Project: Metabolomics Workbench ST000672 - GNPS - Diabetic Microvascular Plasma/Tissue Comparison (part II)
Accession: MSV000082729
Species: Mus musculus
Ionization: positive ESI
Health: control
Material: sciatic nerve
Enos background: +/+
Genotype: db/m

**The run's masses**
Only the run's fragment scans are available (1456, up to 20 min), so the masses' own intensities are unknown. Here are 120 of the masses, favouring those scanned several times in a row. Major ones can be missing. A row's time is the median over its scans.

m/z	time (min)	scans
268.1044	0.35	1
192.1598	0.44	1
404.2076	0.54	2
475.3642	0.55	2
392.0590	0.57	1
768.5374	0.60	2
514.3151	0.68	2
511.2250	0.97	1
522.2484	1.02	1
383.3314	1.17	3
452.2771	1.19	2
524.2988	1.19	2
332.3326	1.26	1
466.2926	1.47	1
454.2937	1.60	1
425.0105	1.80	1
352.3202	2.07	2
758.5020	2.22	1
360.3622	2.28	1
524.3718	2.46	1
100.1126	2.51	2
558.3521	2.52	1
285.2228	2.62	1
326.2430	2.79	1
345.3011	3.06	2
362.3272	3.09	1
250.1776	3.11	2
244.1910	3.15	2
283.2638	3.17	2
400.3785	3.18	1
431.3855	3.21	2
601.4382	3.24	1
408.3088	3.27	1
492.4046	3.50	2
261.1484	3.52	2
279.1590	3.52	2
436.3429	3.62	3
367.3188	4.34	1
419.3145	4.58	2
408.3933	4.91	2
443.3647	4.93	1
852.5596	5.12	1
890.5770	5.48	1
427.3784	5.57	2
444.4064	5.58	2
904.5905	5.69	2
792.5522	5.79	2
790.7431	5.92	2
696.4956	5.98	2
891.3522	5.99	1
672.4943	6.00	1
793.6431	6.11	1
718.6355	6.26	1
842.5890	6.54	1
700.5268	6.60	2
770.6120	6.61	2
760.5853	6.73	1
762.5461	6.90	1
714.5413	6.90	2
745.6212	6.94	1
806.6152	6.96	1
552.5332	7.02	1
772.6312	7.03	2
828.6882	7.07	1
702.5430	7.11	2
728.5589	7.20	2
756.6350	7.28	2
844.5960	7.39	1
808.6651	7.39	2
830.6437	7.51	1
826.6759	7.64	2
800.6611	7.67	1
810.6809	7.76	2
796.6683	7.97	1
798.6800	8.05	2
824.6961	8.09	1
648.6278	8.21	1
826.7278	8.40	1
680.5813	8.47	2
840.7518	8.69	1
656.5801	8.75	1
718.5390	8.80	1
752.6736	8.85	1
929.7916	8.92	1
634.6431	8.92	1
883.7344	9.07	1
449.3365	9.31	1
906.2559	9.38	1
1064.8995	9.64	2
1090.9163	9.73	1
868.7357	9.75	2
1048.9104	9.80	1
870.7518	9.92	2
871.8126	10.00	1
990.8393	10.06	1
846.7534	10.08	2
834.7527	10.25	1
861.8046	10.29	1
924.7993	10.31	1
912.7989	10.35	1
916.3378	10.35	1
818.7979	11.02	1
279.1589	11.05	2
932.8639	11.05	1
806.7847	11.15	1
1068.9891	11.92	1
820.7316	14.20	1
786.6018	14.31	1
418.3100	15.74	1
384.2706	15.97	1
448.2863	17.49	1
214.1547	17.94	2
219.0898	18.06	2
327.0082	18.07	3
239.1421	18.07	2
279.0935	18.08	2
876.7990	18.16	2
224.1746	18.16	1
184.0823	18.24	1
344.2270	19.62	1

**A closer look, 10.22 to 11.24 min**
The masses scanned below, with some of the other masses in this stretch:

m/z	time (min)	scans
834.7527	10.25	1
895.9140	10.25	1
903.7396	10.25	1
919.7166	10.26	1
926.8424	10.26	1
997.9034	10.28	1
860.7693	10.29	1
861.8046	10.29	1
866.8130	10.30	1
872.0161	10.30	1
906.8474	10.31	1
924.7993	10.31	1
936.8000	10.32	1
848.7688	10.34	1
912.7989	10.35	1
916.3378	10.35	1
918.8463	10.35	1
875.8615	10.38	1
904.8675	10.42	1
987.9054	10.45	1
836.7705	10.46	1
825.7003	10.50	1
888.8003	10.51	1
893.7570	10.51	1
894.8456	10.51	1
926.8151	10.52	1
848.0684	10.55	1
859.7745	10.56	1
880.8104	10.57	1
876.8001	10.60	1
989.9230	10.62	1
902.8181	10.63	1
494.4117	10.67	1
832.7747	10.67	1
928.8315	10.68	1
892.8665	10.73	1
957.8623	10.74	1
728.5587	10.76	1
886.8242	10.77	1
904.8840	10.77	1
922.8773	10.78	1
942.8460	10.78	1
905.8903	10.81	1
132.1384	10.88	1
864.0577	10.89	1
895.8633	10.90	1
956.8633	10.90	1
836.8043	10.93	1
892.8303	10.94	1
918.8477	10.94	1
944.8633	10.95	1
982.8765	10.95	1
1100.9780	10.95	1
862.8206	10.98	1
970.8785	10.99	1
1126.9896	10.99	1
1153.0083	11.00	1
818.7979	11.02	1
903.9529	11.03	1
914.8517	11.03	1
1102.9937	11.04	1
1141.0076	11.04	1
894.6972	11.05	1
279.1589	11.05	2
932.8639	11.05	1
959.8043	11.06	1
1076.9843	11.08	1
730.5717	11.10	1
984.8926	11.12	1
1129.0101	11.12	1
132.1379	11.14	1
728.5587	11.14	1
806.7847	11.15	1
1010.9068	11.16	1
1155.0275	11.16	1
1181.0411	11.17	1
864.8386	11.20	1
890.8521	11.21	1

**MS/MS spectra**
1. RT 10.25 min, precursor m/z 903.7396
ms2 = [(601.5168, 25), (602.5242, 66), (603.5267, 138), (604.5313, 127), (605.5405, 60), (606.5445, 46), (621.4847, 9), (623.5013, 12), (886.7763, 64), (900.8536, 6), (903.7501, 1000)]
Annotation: Ion formula probably C57H100NaO6+. This spectrum alone may not be enough to confirm it.

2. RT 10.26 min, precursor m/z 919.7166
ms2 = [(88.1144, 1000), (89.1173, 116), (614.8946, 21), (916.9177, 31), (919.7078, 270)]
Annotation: Composition C57H100KO6+; not identified further. This ion alone may not settle the call.

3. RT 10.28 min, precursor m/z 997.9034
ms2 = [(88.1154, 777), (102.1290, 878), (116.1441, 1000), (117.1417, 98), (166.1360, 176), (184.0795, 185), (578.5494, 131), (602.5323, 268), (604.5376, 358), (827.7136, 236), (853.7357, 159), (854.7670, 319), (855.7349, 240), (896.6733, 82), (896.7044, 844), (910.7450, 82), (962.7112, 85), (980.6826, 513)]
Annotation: Small ions: 116.1441 C7H18N+, 102.1290 C6H16N+. No formula scored well. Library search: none.

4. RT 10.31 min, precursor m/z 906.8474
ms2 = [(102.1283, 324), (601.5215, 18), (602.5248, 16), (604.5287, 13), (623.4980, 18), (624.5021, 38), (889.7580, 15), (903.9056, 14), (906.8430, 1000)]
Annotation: Ion formula probably C57H112NO6+. A better scan would help confirm this.

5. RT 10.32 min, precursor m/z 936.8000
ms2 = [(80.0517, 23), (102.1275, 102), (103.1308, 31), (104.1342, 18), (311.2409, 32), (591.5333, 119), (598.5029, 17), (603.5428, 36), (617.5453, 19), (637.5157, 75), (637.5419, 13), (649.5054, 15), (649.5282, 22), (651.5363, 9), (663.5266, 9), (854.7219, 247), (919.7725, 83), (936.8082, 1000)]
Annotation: Composition C60H106NO6+; not identified further. Likely class: Glycerolipids.
Peak formulas, by exact mass:
  591.5333 C38H71O4+
  598.5029 C35H68NO6+
  637.5419 C39H73O6+
  854.7219 C54H96NO6+ (loss of C6H10)
  919.7725 C60H103O6+ (loss of NH3)
  936.8082 C60H106NO6+ precursor

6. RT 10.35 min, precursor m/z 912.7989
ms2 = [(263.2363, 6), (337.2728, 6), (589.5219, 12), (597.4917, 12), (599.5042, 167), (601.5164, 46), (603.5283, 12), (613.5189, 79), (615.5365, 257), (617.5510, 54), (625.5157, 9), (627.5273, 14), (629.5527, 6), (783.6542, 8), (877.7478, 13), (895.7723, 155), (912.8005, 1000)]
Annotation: [M+NH4]+ of TG 55:5, C58H102O6 (rule-based lipid annotation). Sum composition; the individual chains are not resolved.
Peak formulas, by exact mass:
  589.5219 C38H69O4+
  597.4917 C39H65O4+
  599.5042 C39H67O4+
  601.5164 C39H69O4+
  613.5189 C40H69O4+
  615.5365 C40H71O4+
  617.5510 C40H73O4+
  895.7723 C58H103O6+ (loss of NH3)
  912.8005 C58H106NO6+ precursor

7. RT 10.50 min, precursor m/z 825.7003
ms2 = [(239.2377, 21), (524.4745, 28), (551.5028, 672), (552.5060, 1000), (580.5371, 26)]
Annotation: Ion formula probably C53H93O6+.

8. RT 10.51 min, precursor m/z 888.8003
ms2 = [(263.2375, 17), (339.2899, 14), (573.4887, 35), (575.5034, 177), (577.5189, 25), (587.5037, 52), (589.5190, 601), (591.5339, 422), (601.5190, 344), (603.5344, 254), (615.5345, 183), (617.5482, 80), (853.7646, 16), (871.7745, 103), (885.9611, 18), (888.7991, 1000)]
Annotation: Lipid: TG 53:3 (C56H102O6, [M+NH4]+). Sum composition; the individual chains are not resolved.
Peak formulas, by exact mass:
  573.4887 C37H65O4+
  575.5034 C37H67O4+
  577.5189 C37H69O4+
  587.5037 C38H67O4+
  589.5190 C38H69O4+
  591.5339 C38H71O4+
  601.5190 C39H69O4+
  603.5344 C39H71O4+
  615.5345 C40H71O4+
  617.5482 C40H73O4+
  871.7745 C56H103O6+ (loss of NH3)
  888.7991 C56H106NO6+ precursor

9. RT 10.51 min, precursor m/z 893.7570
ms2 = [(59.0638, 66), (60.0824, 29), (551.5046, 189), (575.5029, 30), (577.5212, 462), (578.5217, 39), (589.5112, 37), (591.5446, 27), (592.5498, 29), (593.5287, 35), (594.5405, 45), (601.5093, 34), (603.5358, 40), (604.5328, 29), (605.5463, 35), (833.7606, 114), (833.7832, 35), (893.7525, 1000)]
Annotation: Elutes with scan 8, and together they fit one molecule, C56H102O6, as [M+NH4]+ there and [M+Na]+ here. The ion is then C56H102NaO6+.
Peak formulas, by exact mass:
  591.5446 C40H72NaO+
  605.5463 C37H74NaO4+
  893.7525 C56H102NaO6+ precursor

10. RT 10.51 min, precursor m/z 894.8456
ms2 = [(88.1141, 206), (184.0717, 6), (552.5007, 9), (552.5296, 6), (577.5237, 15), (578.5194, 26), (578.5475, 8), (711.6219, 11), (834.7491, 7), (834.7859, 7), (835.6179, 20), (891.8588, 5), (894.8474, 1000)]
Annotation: Ion formula probably C56H112NO6+. A better scan would help confirm this.

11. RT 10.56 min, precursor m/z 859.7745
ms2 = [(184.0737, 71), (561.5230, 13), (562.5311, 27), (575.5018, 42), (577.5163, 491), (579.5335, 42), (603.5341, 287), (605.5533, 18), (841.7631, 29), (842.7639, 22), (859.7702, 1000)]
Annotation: C55H103O6+; most likely C55H102O6 as [M+H]+. No structure assigned. Likely class: Glycerolipids.
Peak formulas, by exact mass:
  575.5018 C37H67O4+
  577.5163 C37H69O4+
  579.5335 C37H71O4+
  603.5341 C39H71O4+
  841.7631 C55H101O5+ (loss of H2O)
  859.7702 C55H103O6+ precursor

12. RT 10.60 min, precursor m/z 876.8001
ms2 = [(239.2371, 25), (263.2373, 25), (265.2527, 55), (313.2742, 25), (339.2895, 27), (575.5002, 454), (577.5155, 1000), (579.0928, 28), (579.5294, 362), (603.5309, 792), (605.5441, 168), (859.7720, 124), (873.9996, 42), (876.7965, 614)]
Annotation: Elutes with scan 11, and together they fit one molecule, C55H102O6, as [M+H]+ there and [M+NH4]+ here. Lipid: TG 52:2 (C55H102O6, [M+NH4]+). Sum composition; the individual chains are not resolved.
Peak formulas, by exact mass:
  265.2527 C18H33O+
  859.7720 C55H103O6+ (loss of NH3)
  876.7965 C55H106NO6+ precursor

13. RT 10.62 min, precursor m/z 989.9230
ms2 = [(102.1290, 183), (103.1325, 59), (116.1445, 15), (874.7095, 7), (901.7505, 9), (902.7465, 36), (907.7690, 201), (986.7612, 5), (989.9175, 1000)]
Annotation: Ion formula probably C62H121N2O6+. This ion alone may not settle the call.

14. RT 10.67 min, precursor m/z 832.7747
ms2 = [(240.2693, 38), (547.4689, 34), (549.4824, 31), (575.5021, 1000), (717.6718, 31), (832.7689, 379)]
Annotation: C53H102NO5+; most likely C53H98O5 as [M+NH4]+. No structure assigned.
Peak formulas, by exact mass:
  575.5021 C37H67O4+
  832.7689 C53H102NO5+ precursor

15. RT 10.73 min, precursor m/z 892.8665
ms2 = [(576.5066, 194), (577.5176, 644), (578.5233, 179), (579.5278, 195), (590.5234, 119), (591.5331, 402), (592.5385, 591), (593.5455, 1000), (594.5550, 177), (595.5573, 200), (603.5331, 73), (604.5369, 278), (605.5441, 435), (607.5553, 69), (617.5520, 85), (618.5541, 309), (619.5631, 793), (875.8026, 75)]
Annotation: Ion formula probably C57H114NO5+.

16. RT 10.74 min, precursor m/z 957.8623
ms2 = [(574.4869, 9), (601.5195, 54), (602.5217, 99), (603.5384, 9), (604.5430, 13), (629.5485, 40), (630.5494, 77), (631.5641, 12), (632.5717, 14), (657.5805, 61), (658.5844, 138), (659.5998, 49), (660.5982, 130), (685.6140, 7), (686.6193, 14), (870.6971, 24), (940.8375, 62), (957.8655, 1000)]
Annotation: Ion formula probably C60H113N2O6+. This ion alone may not settle the call.
Peak formulas, by exact mass:
  574.4869 C36H64NO4+
  603.5384 C39H71O4+
  630.5494 C40H72NO4+
  659.5998 C43H79O4+
  660.5982 C42H78NO4+
  940.8375 C60H110NO6+ (loss of NH3)
  957.8655 C60H113N2O6+ precursor

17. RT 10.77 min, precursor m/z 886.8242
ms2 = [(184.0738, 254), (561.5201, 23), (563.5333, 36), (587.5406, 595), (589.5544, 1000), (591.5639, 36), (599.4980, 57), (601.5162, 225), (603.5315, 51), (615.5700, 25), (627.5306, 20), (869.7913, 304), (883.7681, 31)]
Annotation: C57H108NO5+; most likely C57H104O5 as [M+NH4]+. No structure assigned. Likely class: Glycerolipids.
Peak formulas, by exact mass:
  587.5406 C39H71O3+
  589.5544 C39H73O3+
  601.5162 C39H69O4+
  869.7913 C57H105O5+ (loss of NH3)

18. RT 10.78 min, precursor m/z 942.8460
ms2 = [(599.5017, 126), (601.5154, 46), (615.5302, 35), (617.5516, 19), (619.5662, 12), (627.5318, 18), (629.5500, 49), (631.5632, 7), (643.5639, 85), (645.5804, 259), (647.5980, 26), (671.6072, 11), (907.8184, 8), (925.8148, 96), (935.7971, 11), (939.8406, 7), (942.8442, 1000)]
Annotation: Composition C60H112NO6+; not identified further.
Peak formulas, by exact mass:
  599.5017 C39H67O4+
  617.5516 C40H73O4+
  619.5662 C40H75O4+
  627.5318 C41H71O4+
  629.5500 C41H73O4+
  643.5639 C42H75O4+
  645.5804 C42H77O4+
  647.5980 C42H79O4+
  942.8442 C60H112NO6+ precursor

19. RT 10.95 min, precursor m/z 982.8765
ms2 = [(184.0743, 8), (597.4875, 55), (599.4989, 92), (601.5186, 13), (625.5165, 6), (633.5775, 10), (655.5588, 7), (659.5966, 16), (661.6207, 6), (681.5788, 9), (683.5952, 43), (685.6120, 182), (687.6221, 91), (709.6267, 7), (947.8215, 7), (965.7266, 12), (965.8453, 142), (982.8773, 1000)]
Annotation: Composition C63H116NO6+; not identified further. Likely class: Glycerolipids.
Peak formulas, by exact mass:
  597.4875 C39H65O4+
  601.5186 C39H69O4+
  659.5966 C43H79O4+
  681.5788 C45H77O4+
  683.5952 C45H79O4+
  685.6120 C45H81O4+
  687.6221 C44H81NO4+•
  982.8773 C63H116NO6+ precursor

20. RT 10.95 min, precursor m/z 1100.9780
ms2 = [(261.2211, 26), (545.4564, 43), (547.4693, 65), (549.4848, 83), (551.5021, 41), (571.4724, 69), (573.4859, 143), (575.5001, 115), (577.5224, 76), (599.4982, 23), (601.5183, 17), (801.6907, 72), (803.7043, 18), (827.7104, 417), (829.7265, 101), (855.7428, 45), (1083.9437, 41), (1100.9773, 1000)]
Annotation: Ion formula probably C69H130NO8+.
Peak formulas, by exact mass:
  261.2211 C18H29O+
  801.6907 C50H91NO6+•
  827.7104 C53H95O6+
  829.7265 C53H97O6+
  855.7428 C55H99O6+
  1100.9773 C69H130NO8+ precursor
Chance of each structure for C69H126O8 [M+NH4]+:
  7% CCCC=CCC=CCCCCCCCC(=O)OC(COC(=O)CCCCCCCC=CCCCCCC)COC(=O)CCCCCC(CCCCCCCCCCC)OC(=O)CCCCCCCCCCCCCCC (in silico)
  3% CCCC=CCC=CCCCCCCCC(=O)OC(COC(=O)CCCCCCCC=CCCCCCC)COC(=O)CCCCCCCC(CCCCCCCCC)OC(=O)CCCCCCCCCCCCCCC (in silico)
  90% something else

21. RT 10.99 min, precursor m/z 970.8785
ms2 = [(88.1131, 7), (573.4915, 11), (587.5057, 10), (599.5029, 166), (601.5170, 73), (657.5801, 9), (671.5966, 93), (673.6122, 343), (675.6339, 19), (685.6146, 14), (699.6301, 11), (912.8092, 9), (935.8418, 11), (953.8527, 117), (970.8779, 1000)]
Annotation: Level 3: TG 59:4 | C62H112O6 | [M+NH4]+. Sum composition; the individual chains are not resolved.
Peak formulas, by exact mass:
  599.5029 C39H67O4+
  601.5170 C39H69O4+
  671.5966 C44H79O4+
  673.6122 C44H81O4+
  675.6339 C44H83O4+
  685.6146 C45H81O4+
  953.8527 C62H113O6+ (loss of NH3)
  970.8779 C62H116NO6+ precursor

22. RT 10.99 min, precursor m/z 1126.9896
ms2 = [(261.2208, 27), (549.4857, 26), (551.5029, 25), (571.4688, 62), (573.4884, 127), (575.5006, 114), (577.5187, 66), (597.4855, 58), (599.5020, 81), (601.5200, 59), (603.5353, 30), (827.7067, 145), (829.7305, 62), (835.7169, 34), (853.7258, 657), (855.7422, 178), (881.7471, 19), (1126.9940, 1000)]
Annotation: Ion formula probably C71H132NO8+. Likely class: Glycerolipids.
Peak formulas, by exact mass:
  261.2208 C18H29O+
  827.7067 C52H93NO6+•
  829.7305 C53H97O6+
  853.7258 C55H97O6+
  855.7422 C55H99O6+
  1126.9940 C71H132NO8+ precursor

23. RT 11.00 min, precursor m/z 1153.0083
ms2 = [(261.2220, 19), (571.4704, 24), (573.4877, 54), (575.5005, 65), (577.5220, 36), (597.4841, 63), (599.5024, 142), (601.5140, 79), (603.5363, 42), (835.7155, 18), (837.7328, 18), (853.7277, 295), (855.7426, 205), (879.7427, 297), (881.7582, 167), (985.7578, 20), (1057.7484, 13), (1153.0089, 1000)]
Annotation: C73H134NO8+; most likely C73H130O8 as [M+NH4]+. No structure assigned. Likely class: Glycerolipids.
Peak formulas, by exact mass:
  261.2220 C18H29O+
  835.7155 C55H95O5+
  837.7328 C55H97O5+
  853.7277 C55H97O6+
  855.7426 C55H99O6+
  879.7427 C57H99O6+
  881.7582 C57H101O6+
  1153.0089 C73H134NO8+ precursor

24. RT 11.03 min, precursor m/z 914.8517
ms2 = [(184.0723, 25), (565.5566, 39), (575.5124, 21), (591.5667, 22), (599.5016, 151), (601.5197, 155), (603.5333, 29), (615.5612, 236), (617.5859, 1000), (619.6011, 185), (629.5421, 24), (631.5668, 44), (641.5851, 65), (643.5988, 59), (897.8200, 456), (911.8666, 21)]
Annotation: Composition C59H112NO5+; not identified further. Likely class: Glycerolipids.
Peak formulas, by exact mass:
  601.5197 C39H69O4+
  615.5612 C40H73NO3+•
  617.5859 C41H77O3+
  619.6011 C41H79O3+
  631.5668 C41H75O4+
  641.5851 C43H77O3+

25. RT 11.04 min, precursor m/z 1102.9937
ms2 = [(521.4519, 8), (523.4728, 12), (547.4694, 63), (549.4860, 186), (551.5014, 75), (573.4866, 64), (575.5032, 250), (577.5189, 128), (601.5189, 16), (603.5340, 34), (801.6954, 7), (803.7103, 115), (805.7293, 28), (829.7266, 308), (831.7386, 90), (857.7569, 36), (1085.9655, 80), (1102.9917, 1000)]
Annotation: Ion formula probably C69H132NO8+.

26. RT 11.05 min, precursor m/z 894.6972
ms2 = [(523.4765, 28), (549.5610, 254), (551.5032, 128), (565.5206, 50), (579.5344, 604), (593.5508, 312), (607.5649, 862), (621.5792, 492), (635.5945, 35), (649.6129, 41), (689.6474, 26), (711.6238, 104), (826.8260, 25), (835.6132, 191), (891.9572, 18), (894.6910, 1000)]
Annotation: Probably PC 42:1, C50H98NO8P, as [M+Na]+.
Peak formulas, by exact mass:
  549.5610 C37H73O2+
  894.6910 C50H98NNaO8P+ precursor

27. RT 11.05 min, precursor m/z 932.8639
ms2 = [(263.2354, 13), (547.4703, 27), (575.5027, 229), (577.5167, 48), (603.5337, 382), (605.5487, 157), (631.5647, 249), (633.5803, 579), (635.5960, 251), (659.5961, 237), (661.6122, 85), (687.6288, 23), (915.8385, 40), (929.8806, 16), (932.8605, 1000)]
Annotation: Lipid: TG 56:2 (C59H110O6, [M+NH4]+). Only the total of carbons and double bonds is known.
Peak formulas, by exact mass:
  547.4703 C35H63O4+
  575.5027 C37H67O4+
  577.5167 C37H69O4+
  603.5337 C39H71O4+
  605.5487 C39H73O4+
  631.5647 C41H75O4+
  633.5803 C41H77O4+
  635.5960 C41H79O4+
  659.5961 C43H79O4+
  661.6122 C43H81O4+
  687.6288 C45H83O4+
  915.8385 C59H111O6+ (loss of NH3)
  932.8605 C59H114NO6+ precursor

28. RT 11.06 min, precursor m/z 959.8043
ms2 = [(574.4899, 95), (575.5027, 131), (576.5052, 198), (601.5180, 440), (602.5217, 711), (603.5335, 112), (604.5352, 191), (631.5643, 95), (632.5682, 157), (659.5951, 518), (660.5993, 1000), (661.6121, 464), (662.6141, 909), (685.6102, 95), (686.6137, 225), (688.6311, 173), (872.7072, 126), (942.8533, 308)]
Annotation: Elutes with scan 27, and the two masses fit one molecule, C59H110O6, as [M+NH4]+ there and [M+2Na-H]+ here. From this scan alone: Ion formula probably C63H107O6+.

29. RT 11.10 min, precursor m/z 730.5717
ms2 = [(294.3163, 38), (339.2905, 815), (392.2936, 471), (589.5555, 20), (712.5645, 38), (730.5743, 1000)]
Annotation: Composition C41H81NO7P+; not identified further. Likely class: Glycerophospholipids.
Peak formulas, by exact mass:
  294.3163 C20H40N+
  339.2905 C21H39O3+
  712.5645 C41H79NO6P+ (loss of H2O)
  730.5743 C41H81NO7P+ precursor

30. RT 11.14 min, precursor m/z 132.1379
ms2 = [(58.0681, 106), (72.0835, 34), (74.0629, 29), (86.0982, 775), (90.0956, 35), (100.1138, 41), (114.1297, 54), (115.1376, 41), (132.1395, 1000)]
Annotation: Composition C7H18NO+; not identified further. A better scan would help confirm this.

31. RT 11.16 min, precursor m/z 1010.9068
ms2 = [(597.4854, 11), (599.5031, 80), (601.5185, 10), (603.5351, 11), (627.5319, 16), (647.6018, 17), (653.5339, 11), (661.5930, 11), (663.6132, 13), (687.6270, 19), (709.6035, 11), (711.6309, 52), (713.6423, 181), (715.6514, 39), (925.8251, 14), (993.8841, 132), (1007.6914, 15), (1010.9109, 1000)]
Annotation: Composition C65H120NO6+; not identified further.
Peak formulas, by exact mass:
  597.4854 C39H65O4+
  599.5031 C39H67O4+
  601.5185 C39H69O4+
  603.5351 C39H71O4+
  627.5319 C41H71O4+
  663.6132 C46H79O2+
  687.6270 C45H83O4+
  711.6309 C47H83O4+
  713.6423 C47H85O4+
  715.6514 C46H85NO4+•
  925.8251 C60H109O6+ (loss of C5H11N)
  993.8841 C65H117O6+ (loss of NH3)
  1010.9109 C65H120NO6+ precursor

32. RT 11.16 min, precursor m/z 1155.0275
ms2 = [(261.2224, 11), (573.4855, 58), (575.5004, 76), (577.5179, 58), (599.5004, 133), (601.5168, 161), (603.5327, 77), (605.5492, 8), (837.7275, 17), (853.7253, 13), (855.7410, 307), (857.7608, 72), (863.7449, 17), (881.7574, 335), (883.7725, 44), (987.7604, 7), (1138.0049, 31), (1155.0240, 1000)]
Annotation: C73H136NO8+; most likely C73H132O8 as [M+NH4]+. No structure assigned.
Peak formulas, by exact mass:
  855.7410 C55H99O6+
  857.7608 C55H101O6+
  881.7574 C57H101O6+
  883.7725 C57H103O6+
  1138.0049 C73H133O8+ (loss of NH3)
  1155.0240 C73H136NO8+ precursor
Chance of each structure for C73H132O8 [M+NH4]+:
  22% CCCCCC=CCC=CCCCCCCCC(=O)OCC(COC(=O)CCCCCCCC=CCC=CCCCCC)OC(=O)CCCCCCCC(CCCCCCCCC)OC(=O)CCCCCCCCCCCCCCC
  18% CCCCCC=CCC=CCCCCCCCC(=O)OCC(COC(=O)CCCCCCCC=CCC=CCCCCC)OC(=O)CCCCCC(CCCCCCCCCCC)OC(=O)CCCCCCCCCCCCCCC
  13% CCCCCC=CCC=CCCCCCCCC(=O)OCC(COC(=O)CCCCCCCC=CCC=CCCCCC)OC(=O)CCCC(CCCCCCCCCCCCC)OC(=O)CCCCCCCCCCCCCCC
  47% something else

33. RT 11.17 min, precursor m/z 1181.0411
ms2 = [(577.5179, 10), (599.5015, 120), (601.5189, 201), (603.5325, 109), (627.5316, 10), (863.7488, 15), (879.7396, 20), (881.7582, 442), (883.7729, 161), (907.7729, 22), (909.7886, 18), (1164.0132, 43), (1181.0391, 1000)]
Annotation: Ion formula probably C75H138NO8+. Likely class: Glycerolipids.
Peak formulas, by exact mass:
  879.7396 C57H99O6+
  881.7582 C57H101O6+
  883.7729 C57H103O6+
  907.7729 C59H103O6+
  909.7886 C59H105O6+
  1164.0132 C75H135O8+ (loss of NH3)
  1181.0391 C75H138NO8+ precursor

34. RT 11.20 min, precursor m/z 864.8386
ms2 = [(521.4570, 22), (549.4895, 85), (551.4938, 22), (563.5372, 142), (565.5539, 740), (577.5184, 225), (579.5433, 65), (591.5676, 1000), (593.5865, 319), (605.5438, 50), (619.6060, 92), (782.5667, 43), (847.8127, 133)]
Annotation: Ion formula probably C55H110NO5+. A better scan would help confirm this.
Peak formulas, by exact mass:
  563.5372 C37H71O3+
  565.5539 C37H73O3+
  593.5865 C39H77O3+
  619.6060 C41H79O3+
  847.8127 C55H107O5+ (loss of NH3)

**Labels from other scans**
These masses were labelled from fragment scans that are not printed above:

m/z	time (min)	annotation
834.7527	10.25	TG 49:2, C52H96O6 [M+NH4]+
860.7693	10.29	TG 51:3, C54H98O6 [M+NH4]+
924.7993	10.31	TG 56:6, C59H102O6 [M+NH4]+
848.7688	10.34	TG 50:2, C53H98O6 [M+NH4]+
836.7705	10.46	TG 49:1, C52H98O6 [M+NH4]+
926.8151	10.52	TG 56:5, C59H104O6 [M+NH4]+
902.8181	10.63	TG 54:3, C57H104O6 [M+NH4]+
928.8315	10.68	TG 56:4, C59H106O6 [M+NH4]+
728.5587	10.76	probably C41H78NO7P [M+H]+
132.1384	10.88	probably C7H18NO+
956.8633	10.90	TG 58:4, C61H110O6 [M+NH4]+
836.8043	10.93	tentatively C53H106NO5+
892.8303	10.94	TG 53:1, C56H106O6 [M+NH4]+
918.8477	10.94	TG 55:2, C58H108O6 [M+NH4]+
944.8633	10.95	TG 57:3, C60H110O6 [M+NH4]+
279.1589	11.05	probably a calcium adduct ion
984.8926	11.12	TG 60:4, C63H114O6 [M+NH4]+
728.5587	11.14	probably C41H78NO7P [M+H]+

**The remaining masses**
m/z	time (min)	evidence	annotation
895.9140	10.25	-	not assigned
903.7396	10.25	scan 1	tentatively C57H100NaO6+
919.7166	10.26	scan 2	probably C57H100KO6+
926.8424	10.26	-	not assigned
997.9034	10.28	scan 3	not assigned
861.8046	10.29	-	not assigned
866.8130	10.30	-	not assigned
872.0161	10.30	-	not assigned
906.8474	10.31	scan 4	tentatively C57H112NO6+
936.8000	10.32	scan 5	C60H106NO6+
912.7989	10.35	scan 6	TG 55:5, C58H102O6 [M+NH4]+
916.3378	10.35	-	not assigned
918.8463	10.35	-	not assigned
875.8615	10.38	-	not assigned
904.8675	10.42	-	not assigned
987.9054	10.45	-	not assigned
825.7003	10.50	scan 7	tentatively C53H93O6+
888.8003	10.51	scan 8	TG 53:3, C56H102O6 [M+NH4]+
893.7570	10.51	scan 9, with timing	probably [M+Na]+ of the molecule that gives 888.8003 (TG 53:3)
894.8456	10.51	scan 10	tentatively C56H112NO6+
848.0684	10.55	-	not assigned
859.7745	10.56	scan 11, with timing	probably [M+H]+ of the molecule that gives 876.8001 (TG 52:2)
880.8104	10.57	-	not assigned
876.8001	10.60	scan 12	TG 52:2, C55H102O6 [M+NH4]+
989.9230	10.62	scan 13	tentatively C62H121N2O6+
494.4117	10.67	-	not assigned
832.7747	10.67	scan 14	probably C53H98O5 [M+NH4]+
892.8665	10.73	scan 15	tentatively C57H114NO5+
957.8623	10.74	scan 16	tentatively C60H113N2O6+
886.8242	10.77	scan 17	probably C57H104O5 [M+NH4]+
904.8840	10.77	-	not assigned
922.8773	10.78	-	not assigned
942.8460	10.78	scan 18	C60H112NO6+
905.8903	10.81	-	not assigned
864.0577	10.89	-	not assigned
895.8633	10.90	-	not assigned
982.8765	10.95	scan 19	C63H116NO6+
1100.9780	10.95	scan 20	tentatively C69H130NO8+
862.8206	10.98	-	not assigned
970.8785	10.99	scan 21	TG 59:4, C62H112O6 [M+NH4]+
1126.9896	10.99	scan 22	tentatively C71H132NO8+
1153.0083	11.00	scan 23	probably C73H130O8 [M+NH4]+
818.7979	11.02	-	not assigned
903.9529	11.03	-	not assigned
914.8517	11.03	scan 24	C59H112NO5+
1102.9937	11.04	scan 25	tentatively C69H132NO8+
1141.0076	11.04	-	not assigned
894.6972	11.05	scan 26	likely PC 42:1, C50H98NO8P [M+Na]+
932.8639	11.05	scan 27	TG 56:2, C59H110O6 [M+NH4]+
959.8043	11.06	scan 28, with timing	tentatively C63H107O6+, though it may just be [M+2Na-H]+ of the molecule that gives 932.8639 (TG 56:2)
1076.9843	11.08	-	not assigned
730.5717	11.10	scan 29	C41H81NO7P+
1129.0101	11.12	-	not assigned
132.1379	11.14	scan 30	probably C7H18NO+
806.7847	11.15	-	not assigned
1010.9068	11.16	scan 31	C65H120NO6+
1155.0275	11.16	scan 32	probably C73H132O8 [M+NH4]+
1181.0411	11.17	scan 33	tentatively C75H138NO8+
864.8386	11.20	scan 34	tentatively C55H110NO5+
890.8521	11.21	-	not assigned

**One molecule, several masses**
- At 10.51 min, 2 masses probably come from one molecule, TG 53:3 (C56H102O6): 888.8003 [M+NH4]+ and 893.7570 [M+Na]+.
- At 10.60 min, 2 masses probably come from one molecule, TG 52:2 (C55H102O6): 876.8001 [M+NH4]+ and 859.7745 [M+H]+.